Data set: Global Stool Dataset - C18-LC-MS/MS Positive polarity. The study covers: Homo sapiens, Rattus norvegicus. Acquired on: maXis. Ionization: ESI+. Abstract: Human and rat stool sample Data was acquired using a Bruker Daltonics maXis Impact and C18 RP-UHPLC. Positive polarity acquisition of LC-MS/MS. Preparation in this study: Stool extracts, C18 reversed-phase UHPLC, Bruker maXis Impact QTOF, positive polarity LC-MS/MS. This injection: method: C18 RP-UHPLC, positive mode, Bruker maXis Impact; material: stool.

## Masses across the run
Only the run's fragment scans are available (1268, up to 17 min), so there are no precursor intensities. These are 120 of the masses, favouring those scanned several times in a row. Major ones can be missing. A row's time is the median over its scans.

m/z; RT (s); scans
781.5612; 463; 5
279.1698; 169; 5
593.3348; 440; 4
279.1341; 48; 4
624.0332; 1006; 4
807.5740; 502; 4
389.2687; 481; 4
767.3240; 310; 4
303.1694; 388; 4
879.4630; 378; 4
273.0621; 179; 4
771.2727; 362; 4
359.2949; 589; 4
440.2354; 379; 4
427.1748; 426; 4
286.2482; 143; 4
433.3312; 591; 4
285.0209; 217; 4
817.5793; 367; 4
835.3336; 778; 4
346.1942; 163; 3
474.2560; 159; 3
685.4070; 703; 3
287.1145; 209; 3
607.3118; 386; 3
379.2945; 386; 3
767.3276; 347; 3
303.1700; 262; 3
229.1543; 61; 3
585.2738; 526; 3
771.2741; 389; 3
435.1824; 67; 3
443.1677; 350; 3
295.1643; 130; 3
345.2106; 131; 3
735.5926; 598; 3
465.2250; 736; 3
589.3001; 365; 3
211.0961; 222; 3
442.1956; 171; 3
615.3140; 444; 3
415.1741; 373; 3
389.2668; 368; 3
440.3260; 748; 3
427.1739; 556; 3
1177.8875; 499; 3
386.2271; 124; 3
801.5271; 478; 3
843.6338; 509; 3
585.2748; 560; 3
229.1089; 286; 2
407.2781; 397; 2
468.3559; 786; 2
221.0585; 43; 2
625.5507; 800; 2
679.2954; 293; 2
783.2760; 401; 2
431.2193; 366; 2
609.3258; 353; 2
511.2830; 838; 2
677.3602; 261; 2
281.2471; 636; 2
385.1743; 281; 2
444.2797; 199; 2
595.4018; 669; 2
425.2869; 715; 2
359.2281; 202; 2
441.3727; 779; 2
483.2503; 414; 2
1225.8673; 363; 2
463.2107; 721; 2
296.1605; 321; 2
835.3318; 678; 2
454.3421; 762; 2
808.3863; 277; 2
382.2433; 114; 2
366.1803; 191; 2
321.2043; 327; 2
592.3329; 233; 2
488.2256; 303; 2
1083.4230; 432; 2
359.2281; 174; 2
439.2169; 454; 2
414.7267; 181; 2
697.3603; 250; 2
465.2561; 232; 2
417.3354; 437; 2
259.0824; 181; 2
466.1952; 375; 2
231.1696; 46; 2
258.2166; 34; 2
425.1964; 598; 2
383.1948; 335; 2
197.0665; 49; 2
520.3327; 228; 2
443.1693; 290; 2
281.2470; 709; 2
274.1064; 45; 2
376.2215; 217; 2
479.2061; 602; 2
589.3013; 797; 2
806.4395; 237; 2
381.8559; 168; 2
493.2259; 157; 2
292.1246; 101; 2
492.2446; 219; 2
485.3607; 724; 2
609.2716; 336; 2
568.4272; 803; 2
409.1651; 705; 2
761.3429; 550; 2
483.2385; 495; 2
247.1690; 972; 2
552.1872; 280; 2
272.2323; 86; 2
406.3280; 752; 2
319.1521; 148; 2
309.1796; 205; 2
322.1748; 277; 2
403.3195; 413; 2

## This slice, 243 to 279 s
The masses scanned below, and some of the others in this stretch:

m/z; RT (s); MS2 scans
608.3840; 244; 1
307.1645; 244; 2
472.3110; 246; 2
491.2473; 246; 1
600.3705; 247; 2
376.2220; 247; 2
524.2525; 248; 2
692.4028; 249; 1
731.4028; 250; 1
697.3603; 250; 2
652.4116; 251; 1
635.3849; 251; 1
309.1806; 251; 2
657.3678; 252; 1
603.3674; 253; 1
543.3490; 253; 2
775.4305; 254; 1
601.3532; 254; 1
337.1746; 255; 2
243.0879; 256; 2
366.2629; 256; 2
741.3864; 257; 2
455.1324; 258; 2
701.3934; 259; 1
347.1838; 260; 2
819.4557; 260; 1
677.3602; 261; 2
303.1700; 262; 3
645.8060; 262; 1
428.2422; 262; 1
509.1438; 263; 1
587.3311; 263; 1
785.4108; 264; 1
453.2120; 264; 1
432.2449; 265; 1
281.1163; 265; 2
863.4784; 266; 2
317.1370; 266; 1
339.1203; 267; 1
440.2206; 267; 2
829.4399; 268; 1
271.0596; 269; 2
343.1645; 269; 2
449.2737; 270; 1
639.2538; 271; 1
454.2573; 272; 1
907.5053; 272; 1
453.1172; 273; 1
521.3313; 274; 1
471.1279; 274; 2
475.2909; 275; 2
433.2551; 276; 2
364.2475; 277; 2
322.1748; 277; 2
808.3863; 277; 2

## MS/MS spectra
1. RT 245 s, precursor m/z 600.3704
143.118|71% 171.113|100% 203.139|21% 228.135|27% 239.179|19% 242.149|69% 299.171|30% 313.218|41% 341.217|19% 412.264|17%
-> Ion C27H50N7O8+, likely [M+H]+ of C27H49N7O8; structure open. Confidence 0.94.
Assigned peaks: 143.118: C7H15N2O+ | 171.113: C8H15N2O2+ | 203.139: C9H19N2O3+ | 239.179: C18H23+ | 242.149: C11H20N3O3+ | 299.171: C13H23N4O4+ | 313.218: C10H29N6O5+

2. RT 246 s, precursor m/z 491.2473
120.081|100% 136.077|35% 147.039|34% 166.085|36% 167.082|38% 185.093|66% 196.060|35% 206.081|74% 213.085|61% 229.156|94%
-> Fragments with one fitting formula: 120.081 C8H10N+. Formula: undetermined. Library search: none.

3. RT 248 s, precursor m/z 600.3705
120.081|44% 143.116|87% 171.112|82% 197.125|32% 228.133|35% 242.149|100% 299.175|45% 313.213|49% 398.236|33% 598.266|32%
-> Ion C27H50N7O8+, likely [M+H]+ of C27H49N7O8; structure open. A better scan would help confirm this. Confidence 0.92.
Assigned peaks: 120.081: C8H10N+ | 171.112: C8H15N2O2+ | 197.125: C5H17N4O4+ | 228.133: C10H18N3O3+ | 242.149: C11H20N3O3+ | 299.175: C18H23N2O2+

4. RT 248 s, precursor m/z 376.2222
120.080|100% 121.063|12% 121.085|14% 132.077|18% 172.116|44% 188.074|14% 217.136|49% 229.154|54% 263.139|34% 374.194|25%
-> Ion C20H30N3O4+, likely [M+H]+ of C20H29N3O4; structure open. Confidence 0.80.
Ranked candidates for C20H29N3O4 [M+H]+: Phe-Pro-Ile, CCC(C)C(NC(=O)C1CCCN1C(=O)C(N)Cc1ccccc1)C(=O)O 22% | CC(C)C(NC(=O)C1CCN(C(=O)C(N)Cc2ccccc2)CC1)C(=O)O 11% | something else 67%
Assigned peaks: 120.080: C8H10N+ | 121.063: C8H9O+ | 132.077: C4H10N3O2+ | 229.154: C11H21N2O3+ | 263.139: C14H19N2O3+

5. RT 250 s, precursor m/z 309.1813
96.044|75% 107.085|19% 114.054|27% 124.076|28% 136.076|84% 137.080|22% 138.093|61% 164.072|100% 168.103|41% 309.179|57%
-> Ion C16H25N2O4+, likely [M+H]+ of C16H24N2O4; structure open.

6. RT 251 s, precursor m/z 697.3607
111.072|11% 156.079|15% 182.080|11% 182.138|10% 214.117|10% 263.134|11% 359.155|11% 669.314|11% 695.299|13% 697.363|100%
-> Tentative composition C30H58NaO16+. This ion alone may not settle the call.

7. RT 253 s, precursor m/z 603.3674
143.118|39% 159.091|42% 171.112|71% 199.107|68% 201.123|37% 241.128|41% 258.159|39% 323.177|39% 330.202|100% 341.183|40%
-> Ion C27H51N6O9+, likely [M+H]+ of C27H50N6O9; structure open. A better scan would help confirm this. Confidence 0.82.
Assigned peaks: 143.118: C7H15N2O+ | 159.091: C10H11N2+ | 171.112: C8H15N2O2+ | 199.107: C9H15N2O3+ | 201.123: C9H17N2O3+ | 258.159: C15H20N3O+ | 330.202: C15H28N3O5+ | 341.183: C17H27NO6+•

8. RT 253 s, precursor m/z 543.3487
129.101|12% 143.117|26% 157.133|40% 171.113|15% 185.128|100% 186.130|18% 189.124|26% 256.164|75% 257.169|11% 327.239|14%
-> Ion C25H47N6O7+, likely [M+H]+ of C25H46N6O7; structure open. Confidence 0.92. Likely class: Polypeptides.
Assigned peaks: 129.101: C6H13N2O+ | 143.117: C7H15N2O+ | 157.133: C8H17N2O+ | 171.113: C8H15N2O2+ | 185.128: C9H17N2O2+ | 189.124: C8H17N2O3+ | 256.164: C12H22N3O3+ | 327.239: C16H31N4O3+

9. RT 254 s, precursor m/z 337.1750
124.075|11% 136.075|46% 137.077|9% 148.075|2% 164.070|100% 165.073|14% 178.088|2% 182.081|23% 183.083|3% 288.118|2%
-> Tentative composition C17H25N2O5+. Confidence 0.54.
Assigned peaks: 124.075: C7H10NO+ | 136.075: C8H10NO+ | 164.070: C9H10NO2+ | 182.081: C9H12NO3+

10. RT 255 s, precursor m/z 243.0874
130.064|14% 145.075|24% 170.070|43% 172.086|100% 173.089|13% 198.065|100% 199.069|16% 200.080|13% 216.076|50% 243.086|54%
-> [M+H]+ of lumichrome (C12H10N4O2); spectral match. O=c1[nH]c(=O)[nH]c2nc3cc(C)c(C)cc3nc12 Regioisomers cannot be ruled out by MS2. Compound class: Pteridines and derivatives.
Assigned peaks: 130.064: C9H8N+ | 145.075: C9H9N2+ loss of C3H2N2O2 | 170.070: C10H8N3+ loss of C2H3NO2 | 172.086: C10H10N3+ loss of C2HNO2 | 198.065: C11H8N3O+ loss of CH3NO | 200.080: C11H10N3O+ loss of HNCO | 216.076: C11H10N3O2+ loss of HCN | 243.086: precursor

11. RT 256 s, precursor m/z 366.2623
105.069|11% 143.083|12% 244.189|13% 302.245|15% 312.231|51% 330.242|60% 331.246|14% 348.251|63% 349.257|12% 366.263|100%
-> Ion C21H36NO4+, likely [M+H]+ of C21H35NO4; structure open. Confidence 0.82.
Assigned peaks: 105.069: C8H9+ | 244.189: C13H26NO3+ | 302.245: C20H32NO+ loss of CH2O2 + H2O | 312.231: C21H30NO+ loss of 3 H2O | 330.242: C21H32NO2+ loss of 2 H2O | 348.251: C21H34NO3+ loss of H2O | 366.263: precursor

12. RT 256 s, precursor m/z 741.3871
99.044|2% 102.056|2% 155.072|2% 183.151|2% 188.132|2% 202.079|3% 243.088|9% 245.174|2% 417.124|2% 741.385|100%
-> Tentative composition C36H53N8O9+. A better scan would help confirm this. Confidence 0.69.
Ranked candidates for C36H52N8O9 [M+H]+: CCC(C)C(NC(=O)C1CCCN1C(=O)CNC(=O)C1CCCN1C(=O)C(N)Cc1ccccc1)C(=O)N1CCCC1C(=O)NC(CC(N)=O)C(=O)O 43% | something else 57%
Assigned peaks: 99.044: C5H7O2+ | 155.072: C11H9N+• | 417.124: C16H17N8O6+ | 741.385: precursor

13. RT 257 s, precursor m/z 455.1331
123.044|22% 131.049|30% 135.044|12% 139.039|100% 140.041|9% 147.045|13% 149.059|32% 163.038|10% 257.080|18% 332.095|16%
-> Tentative composition C24H23O9+. Confidence 0.57.
Assigned peaks: 123.044: C7H7O2+ | 131.049: C9H7O+ | 135.044: C8H7O2+ | 139.039: C7H7O3+ | 149.059: C9H9O2+ | 163.038: C9H7O3+ | 257.080: C15H13O4+

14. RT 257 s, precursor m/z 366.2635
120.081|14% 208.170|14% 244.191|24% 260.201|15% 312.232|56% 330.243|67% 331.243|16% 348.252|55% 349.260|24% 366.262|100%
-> Ion C21H36NO4+, likely [M+H]+ of C21H35NO4; structure open. Confidence 0.82.
Assigned peaks: 120.081: C8H10N+ | 208.170: C13H22NO+ | 244.191: C13H26NO3+ | 260.201: C17H26NO+ | 312.232: C21H30NO+ loss of 3 H2O | 330.243: C21H32NO2+ loss of 2 H2O | 348.252: C21H34NO3+ loss of H2O | 349.260: C21H35NO3+• | 366.262: precursor

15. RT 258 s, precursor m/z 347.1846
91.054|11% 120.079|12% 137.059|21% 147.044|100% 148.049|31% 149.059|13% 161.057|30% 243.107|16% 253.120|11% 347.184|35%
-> Ion C20H27O5+, likely [M+H]+ of C20H26O5; structure open. Confidence 0.72.
Ranked candidates for C20H26O5 [M+H]+: C=C(C)C(=O)OCCCCCCOc1ccc(C=CC(=O)OC)cc1 18% | C=CC(=O)OCCCC(C)CCOc1ccc(C=CC(=O)OC)cc1 6% | something else 76%
Assigned peaks: 91.054: C7H7+ | 137.059: C8H9O2+ | 147.044: C9H7O2+ | 149.059: C9H9O2+ | 253.120: C17H17O2+ | 347.184: precursor

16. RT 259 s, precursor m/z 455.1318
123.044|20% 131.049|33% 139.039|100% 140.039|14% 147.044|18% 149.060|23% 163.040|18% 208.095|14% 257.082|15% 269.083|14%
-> Fragments with one fitting formula: 139.039 C7H7O3+, 123.044 C7H7O2+. Tentative formulas, best first: C16H27N2O11S+, score 0.21. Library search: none.

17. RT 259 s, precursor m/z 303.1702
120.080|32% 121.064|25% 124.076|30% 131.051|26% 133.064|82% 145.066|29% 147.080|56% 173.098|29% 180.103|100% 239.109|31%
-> Tentative composition C17H23N2O3+.

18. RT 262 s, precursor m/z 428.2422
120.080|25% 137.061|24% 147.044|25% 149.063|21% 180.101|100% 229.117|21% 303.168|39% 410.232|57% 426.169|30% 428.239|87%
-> Tentative composition C25H34NO5+.

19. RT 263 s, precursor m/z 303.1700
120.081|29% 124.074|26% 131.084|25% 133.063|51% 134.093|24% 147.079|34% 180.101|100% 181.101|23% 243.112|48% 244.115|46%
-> Ion C17H23N2O3+, likely [M+H]+ of C17H22N2O3; structure open. A better scan would help confirm this. Confidence 0.72.
Assigned peaks: 120.081: C8H10N+ | 131.084: C10H11+ | 133.063: C9H9O+ | 147.079: C10H11O+ | 180.101: C10H14NO2+ | 181.101: C14H13+ | 243.112: C14H15N2O2+ loss of C3H8O

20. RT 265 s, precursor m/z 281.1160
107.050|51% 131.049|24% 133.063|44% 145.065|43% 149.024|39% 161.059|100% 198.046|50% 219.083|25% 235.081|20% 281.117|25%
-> Tentative composition C18H17O3+. Confidence 0.55.
Assigned peaks: 107.050: C7H7O+ | 131.049: C9H7O+ | 133.063: C9H9O+ | 145.065: C10H9O+ | 161.059: C10H9O2+ | 281.117: precursor

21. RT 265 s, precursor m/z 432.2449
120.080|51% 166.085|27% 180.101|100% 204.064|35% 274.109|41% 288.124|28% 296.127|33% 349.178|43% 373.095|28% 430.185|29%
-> Fragments with one fitting formula: 120.080 C8H10N+. Formula: undetermined. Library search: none.

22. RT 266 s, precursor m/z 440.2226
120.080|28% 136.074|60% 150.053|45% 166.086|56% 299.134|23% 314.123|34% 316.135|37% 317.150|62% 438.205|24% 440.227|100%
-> Fragments with one fitting formula: 166.086 C9H12NO2+, 120.080 C8H10N+. Formula: undetermined. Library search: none.

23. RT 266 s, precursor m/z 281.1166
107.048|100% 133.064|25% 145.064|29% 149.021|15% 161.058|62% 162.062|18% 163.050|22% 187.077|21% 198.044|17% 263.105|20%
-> Ion C18H17O3+, likely [M+H]+ of C18H16O3; structure open. Confidence 0.73.
Ranked candidates for C18H16O3 [M+H]+: 1-(2-hydroxyphenyl)-5-(2-methoxyphenyl)penta-1,4-dien-3-one, COc1ccccc1C=CC(=O)C=Cc1ccccc1O 15% | 1-(2-hydroxyphenyl)-5-(4-methoxyphenyl)penta-1,4-dien-3-one, COc1ccc(C=CC(=O)C=Cc2ccccc2O)cc1 10% | 5-(4-hydroxyphenyl)-3-(4-methoxyphenyl)penta-2,4-dienal, COc1ccc(C(C=Cc2ccc(O)cc2)=CC=O)cc1 4% | something else 71%
Assigned peaks: 107.048: C7H7O+ | 133.064: C9H9O+ | 145.064: C10H9O+ | 149.021: C8H5O3+ | 161.058: C10H9O2+ | 263.105: C18H15O2+ loss of H2O

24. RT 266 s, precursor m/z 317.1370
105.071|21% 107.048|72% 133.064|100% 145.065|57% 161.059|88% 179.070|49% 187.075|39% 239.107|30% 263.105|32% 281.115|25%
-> Ion C18H21O5+, likely [M+H]+ of C18H20O5; structure open. Confidence 0.93.
Assigned peaks: 107.048: C7H7O+ | 133.064: C9H9O+ | 145.065: C10H9O+ | 161.059: C10H9O2+ | 179.070: C10H11O3+ | 187.075: C12H11O2+ | 239.107: C16H15O2+ loss of C2H6O3 | 263.105: C18H15O2+ loss of 3 H2O | 281.115: C18H17O3+ loss of 2 H2O

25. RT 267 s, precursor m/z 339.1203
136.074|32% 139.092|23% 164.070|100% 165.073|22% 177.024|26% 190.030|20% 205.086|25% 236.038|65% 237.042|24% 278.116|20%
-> Appears at about the same time as scan 24, and together they fit one molecule, C18H20O5, as [M+H]+ there and [M+Na]+ here. That would make the ion C18H20NaO5+.

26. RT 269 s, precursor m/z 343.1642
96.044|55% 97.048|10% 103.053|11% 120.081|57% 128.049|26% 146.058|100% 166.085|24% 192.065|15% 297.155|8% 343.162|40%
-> Ion C19H23N2O4+, likely [M+H]+ of C19H22N2O4; structure open. Confidence 0.90.
Ranked candidates for C19H22N2O4 [M+H]+: CC(C)C(C(=O)NC(Cc1ccccc1)C(=O)O)n1ccccc1=O 7% | CC(C)(C)OC(=O)NC(Cc1ccccc1)C(=O)Oc1ccccn1 6% | CCCC(C(=O)NC(Cc1ccccc1)C(=O)O)n1ccccc1=O 5% | O=C(CCCCn1ccccc1=O)NC(Cc1ccccc1)C(=O)O 3% | something else 79%
Assigned peaks: 96.044: C5H6NO+ | 103.053: C8H7+ | 120.081: C8H10N+ | 128.049: C9H6N+ | 146.058: C9H8NO+ | 166.085: C9H12NO2+ | 192.065: C10H10NO3+ | 343.162: precursor

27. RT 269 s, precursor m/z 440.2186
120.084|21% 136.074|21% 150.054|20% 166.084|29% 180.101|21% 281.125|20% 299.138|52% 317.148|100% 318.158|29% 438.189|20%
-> Formula: undetermined. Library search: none.

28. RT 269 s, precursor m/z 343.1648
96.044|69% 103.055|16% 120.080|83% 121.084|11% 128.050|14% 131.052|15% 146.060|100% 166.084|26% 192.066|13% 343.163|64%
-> Ion C19H23N2O4+, likely [M+H]+ of C19H22N2O4; structure open. Confidence 0.89.
Assigned peaks: 96.044: C5H6NO+ | 103.055: C8H7+ | 120.080: C8H10N+ | 146.060: C9H8NO+ | 166.084: C9H12NO2+ | 192.066: C13H8N2+• | 343.163: precursor

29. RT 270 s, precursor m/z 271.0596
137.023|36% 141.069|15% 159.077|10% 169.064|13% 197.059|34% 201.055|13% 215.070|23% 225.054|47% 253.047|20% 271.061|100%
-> Level 3: C15H10O5 | [M+H]+ | 3',4',7-Trihydroxyisoflavone or isomer | O=c1c(-c2ccc(O)c(O)c2)coc2cc(O)ccc12 The isomer sulfuretin (O=C1C(=Cc2ccc(O)c(O)c2)Oc2cc(O)ccc21) fits about as well. (Phenylpropanoids and polyketides / Isoflavonoids).
Assigned peaks: 137.023: C7H5O3+ | 141.069: C11H9+ | 169.064: C12H9O+ | 197.059: C13H9O2+ loss of C2H2O3 | 215.070: C13H11O3+ loss of C2O2 | 225.054: C14H9O3+ loss of CH2O2 | 253.047: C15H9O4+ loss of H2O | 271.061: precursor

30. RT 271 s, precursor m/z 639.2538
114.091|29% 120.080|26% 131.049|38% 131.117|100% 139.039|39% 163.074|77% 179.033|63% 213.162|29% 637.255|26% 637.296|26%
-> Fragments with one fitting formula: 120.080 C8H10N+. Formula: undetermined. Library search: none.

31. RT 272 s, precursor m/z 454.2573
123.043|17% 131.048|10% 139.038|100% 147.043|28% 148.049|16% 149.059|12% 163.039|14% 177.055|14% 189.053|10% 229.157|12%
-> [M+NH4]+ of C24H33FO6; best candidate, uncertain: flurandrenolide, CC1(C)OC2CC3C4CC(F)C5=CC(=O)CCC5(C)C4C(O)CC3(C)C2(C(=O)CO)O1. A better scan would help confirm this. Confidence 0.52.
Ranked candidates for C24H33FO6 [M+NH4]+: flurandrenolide, CC1(C)OC2CC3C4CC(F)C5=CC(=O)CCC5(C)C4C(O)CC3(C)C2(C(=O)CO)O1 52% | something else 48%
Assigned peaks: 123.043: C7H7O2+ | 131.048: C9H7O+ | 177.055: C7H10FO4+ | 189.053: C11H9O3+

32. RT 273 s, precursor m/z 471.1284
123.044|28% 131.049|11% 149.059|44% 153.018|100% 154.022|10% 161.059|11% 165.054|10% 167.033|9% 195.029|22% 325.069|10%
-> Ion C24H23O10+, likely [M+H]+ of C24H22O10; structure open. Confidence 0.98.
Assigned peaks: 123.044: C7H7O2+ | 131.049: C9H7O+ | 149.059: C9H9O2+ | 153.018: C7H5O4+ | 161.059: C10H9O2+ | 165.054: C9H9O3+ | 167.033: C8H7O4+ | 195.029: C9H7O5+ | 325.069: C18H13O6+

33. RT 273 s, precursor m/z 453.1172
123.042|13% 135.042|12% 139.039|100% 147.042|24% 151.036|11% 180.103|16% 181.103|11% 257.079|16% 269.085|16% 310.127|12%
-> Ion formula C24H21O9+; adduct and structure open. This ion alone may not settle the call. Confidence 0.97.
Assigned peaks: 139.039: C7H7O3+ | 147.042: C9H7O2+ | 257.079: C15H13O4+

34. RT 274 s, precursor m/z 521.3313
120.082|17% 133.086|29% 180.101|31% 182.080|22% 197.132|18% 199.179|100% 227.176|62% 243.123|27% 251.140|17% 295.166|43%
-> Tentative composition C27H45N4O6+. A better scan would help confirm this. Confidence 0.77.
Assigned peaks: 180.101: C10H14NO2+ | 182.080: C9H12NO3+ | 197.132: C15H17+ | 199.179: C11H23N2O+ | 243.123: C13H15N4O+ | 251.140: C13H19N2O3+ | 295.166: C15H23N2O4+

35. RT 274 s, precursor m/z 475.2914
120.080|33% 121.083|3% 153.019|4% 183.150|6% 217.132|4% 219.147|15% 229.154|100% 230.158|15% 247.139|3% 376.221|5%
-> Ion C25H39N4O5+, likely [M+H]+ of C25H38N4O5; structure open. Confidence 0.97.
Ranked candidates for C25H38N4O5 [M+H]+: CCC(C)C(NC(=O)C1CCCN1C(=O)C(Cc1ccccc1)NC(=O)C(N)C(C)C)C(=O)O (in silico) 12% | CC(C)CC(NC(=O)C1CCCN1C(=O)C(Cc1ccccc1)NC(=O)C(N)C(C)C)C(=O)O (in silico) 5% | something else 83%
Assigned peaks: 120.080: C8H10N+ | 153.019: C7H5O4+ | 183.150: C10H19N2O+ | 219.147: C13H19N2O+ | 229.154: C11H21N2O3+ | 376.221: C20H30N3O4+ loss of C5H9NO

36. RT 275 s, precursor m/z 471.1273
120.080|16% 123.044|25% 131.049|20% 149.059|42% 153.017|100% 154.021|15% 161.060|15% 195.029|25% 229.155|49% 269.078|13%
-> Fragments with one fitting formula: 123.044 C7H7O2+, 120.080 C8H10N+. Formula: undetermined. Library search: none.

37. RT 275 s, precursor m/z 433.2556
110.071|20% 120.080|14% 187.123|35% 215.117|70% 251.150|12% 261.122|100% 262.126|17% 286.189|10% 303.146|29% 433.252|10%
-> Ion C21H33N6O4+, likely [M+H]+ of C21H32N6O4; structure open. Confidence 0.88.
Assigned peaks: 110.071: C5H8N3+ | 120.080: C8H10N+ | 187.123: C12H15N2+ | 215.117: C13H15N2O+ | 261.122: C14H17N2O3+ | 286.189: C17H24N3O+ | 433.252: precursor

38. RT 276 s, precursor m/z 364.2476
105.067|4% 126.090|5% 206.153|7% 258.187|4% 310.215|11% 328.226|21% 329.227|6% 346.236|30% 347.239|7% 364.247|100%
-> Ion formula C21H34NO4+; adduct and structure open. Confidence 0.98.
Assigned peaks: 126.090: C7H12NO+ | 206.153: C13H20NO+ | 310.215: C21H28NO+ loss of 3 H2O | 328.226: C21H30NO2+ loss of 2 H2O | 346.236: C21H32NO3+ loss of H2O | 364.247: precursor

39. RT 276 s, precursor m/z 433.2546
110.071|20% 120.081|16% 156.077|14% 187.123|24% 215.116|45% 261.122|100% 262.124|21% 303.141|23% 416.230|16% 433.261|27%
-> Ion C21H33N6O4+, likely [M+H]+ of C21H32N6O4; structure open. A better scan would help confirm this. Confidence 0.85.
Assigned peaks: 110.071: C5H8N3+ | 120.081: C8H10N+ | 187.123: C12H15N2+ | 215.116: C13H15N2O+ | 261.122: C14H17N2O3+ | 416.230: C21H30N5O4+ loss of NH3

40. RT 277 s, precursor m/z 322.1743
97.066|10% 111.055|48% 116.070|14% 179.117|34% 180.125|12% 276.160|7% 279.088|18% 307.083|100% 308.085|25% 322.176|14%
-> Fragments with one fitting formula: 116.070 C5H10NO2+, 111.055 C5H7N2O+. Formula: undetermined. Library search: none.

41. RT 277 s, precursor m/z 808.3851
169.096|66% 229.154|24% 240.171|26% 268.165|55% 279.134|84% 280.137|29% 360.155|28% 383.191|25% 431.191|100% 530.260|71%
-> Formula: undetermined. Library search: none.

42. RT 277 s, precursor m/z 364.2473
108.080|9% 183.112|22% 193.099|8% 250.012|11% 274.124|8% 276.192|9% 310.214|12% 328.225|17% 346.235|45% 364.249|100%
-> Ion formula C21H34NO4+; adduct and structure open.

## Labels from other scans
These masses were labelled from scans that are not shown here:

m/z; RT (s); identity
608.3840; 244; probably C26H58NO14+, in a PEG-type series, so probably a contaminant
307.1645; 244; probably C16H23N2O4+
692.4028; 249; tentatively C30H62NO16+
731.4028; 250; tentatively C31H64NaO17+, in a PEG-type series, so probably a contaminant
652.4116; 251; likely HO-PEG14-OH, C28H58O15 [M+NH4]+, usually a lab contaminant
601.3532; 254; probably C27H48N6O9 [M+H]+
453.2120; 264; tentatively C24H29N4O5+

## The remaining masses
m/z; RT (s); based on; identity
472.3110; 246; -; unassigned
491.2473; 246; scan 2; unassigned
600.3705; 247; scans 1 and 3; probably C27H49N7O8 [M+H]+
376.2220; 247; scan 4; probably C20H29N3O4 [M+H]+
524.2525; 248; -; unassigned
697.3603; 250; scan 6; tentatively C30H58NaO16+
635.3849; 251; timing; probably [M+H]+ of the molecule that gives 652.4116 (likely HO-PEG14-OH), usually a lab contaminant
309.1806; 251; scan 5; probably C16H24N2O4 [M+H]+
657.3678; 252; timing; probably [M+Na]+ of the molecule that gives 652.4116 (likely HO-PEG14-OH), usually a lab contaminant
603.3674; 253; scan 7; probably C27H50N6O9 [M+H]+
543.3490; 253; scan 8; probably C25H46N6O7 [M+H]+
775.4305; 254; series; probably an ethoxylated polymer, one of a series 44.026 Da apart in neutral mass
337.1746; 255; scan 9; tentatively C17H25N2O5+
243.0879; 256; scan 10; putatively lumichrome, C12H10N4O2 [M+H]+
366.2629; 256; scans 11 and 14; probably C21H35NO4 [M+H]+
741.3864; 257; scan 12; tentatively C36H53N8O9+
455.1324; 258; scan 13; tentatively C24H23O9+
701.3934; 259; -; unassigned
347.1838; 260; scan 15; probably C20H26O5 [M+H]+
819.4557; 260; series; probably an ethoxylated polymer, one of a series 44.026 Da apart in neutral mass
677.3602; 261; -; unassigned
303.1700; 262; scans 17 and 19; probably C17H22N2O3 [M+H]+
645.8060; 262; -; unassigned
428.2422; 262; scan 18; tentatively C25H34NO5+
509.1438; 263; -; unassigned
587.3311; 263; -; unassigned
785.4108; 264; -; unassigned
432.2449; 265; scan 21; unassigned
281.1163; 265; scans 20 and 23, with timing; probably [M+H-2H2O]+ of the molecule that gives 317.1370 (C18H20O5)
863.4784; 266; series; probably an ethoxylated polymer, one of a series 44.026 Da apart in neutral mass
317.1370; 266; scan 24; probably C18H20O5 [M+H]+
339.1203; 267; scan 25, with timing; probably [M+Na]+ of the molecule that gives 317.1370 (C18H20O5)
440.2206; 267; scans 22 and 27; unassigned
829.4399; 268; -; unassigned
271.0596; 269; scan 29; tentatively 3',4',7-Trihydroxyisoflavone or an isomer, C15H10O5 [M+H]+
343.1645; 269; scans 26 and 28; probably C19H22N2O4 [M+H]+
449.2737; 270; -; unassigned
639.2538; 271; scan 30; unassigned
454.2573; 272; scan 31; tentatively flurandrenolide, C24H33FO6 [M+NH4]+
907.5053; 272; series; probably an ethoxylated polymer, one of a series 44.026 Da apart in neutral mass
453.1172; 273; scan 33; probably C24H21O9+
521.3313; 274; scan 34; tentatively C27H45N4O6+
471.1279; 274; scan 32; probably C24H22O10 [M+H]+
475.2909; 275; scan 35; probably C25H38N4O5 [M+H]+
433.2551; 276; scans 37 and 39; probably C21H32N6O4 [M+H]+
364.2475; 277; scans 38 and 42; C21H34NO4+
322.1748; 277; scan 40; unassigned
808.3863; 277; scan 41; unassigned

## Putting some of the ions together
- At 251 s, 3 masses probably come from one molecule, likely HO-PEG14-OH (C28H58O15), usually a lab contaminant: 652.4116 [M+NH4]+, 635.3849 [M+H]+ and 657.3678 [M+Na]+.
- At 266 s, 3 masses probably come from one molecule, C18H20O5: 317.1370 [M+H]+, 339.1203 [M+Na]+ and 281.1163 [M+H-2H2O]+.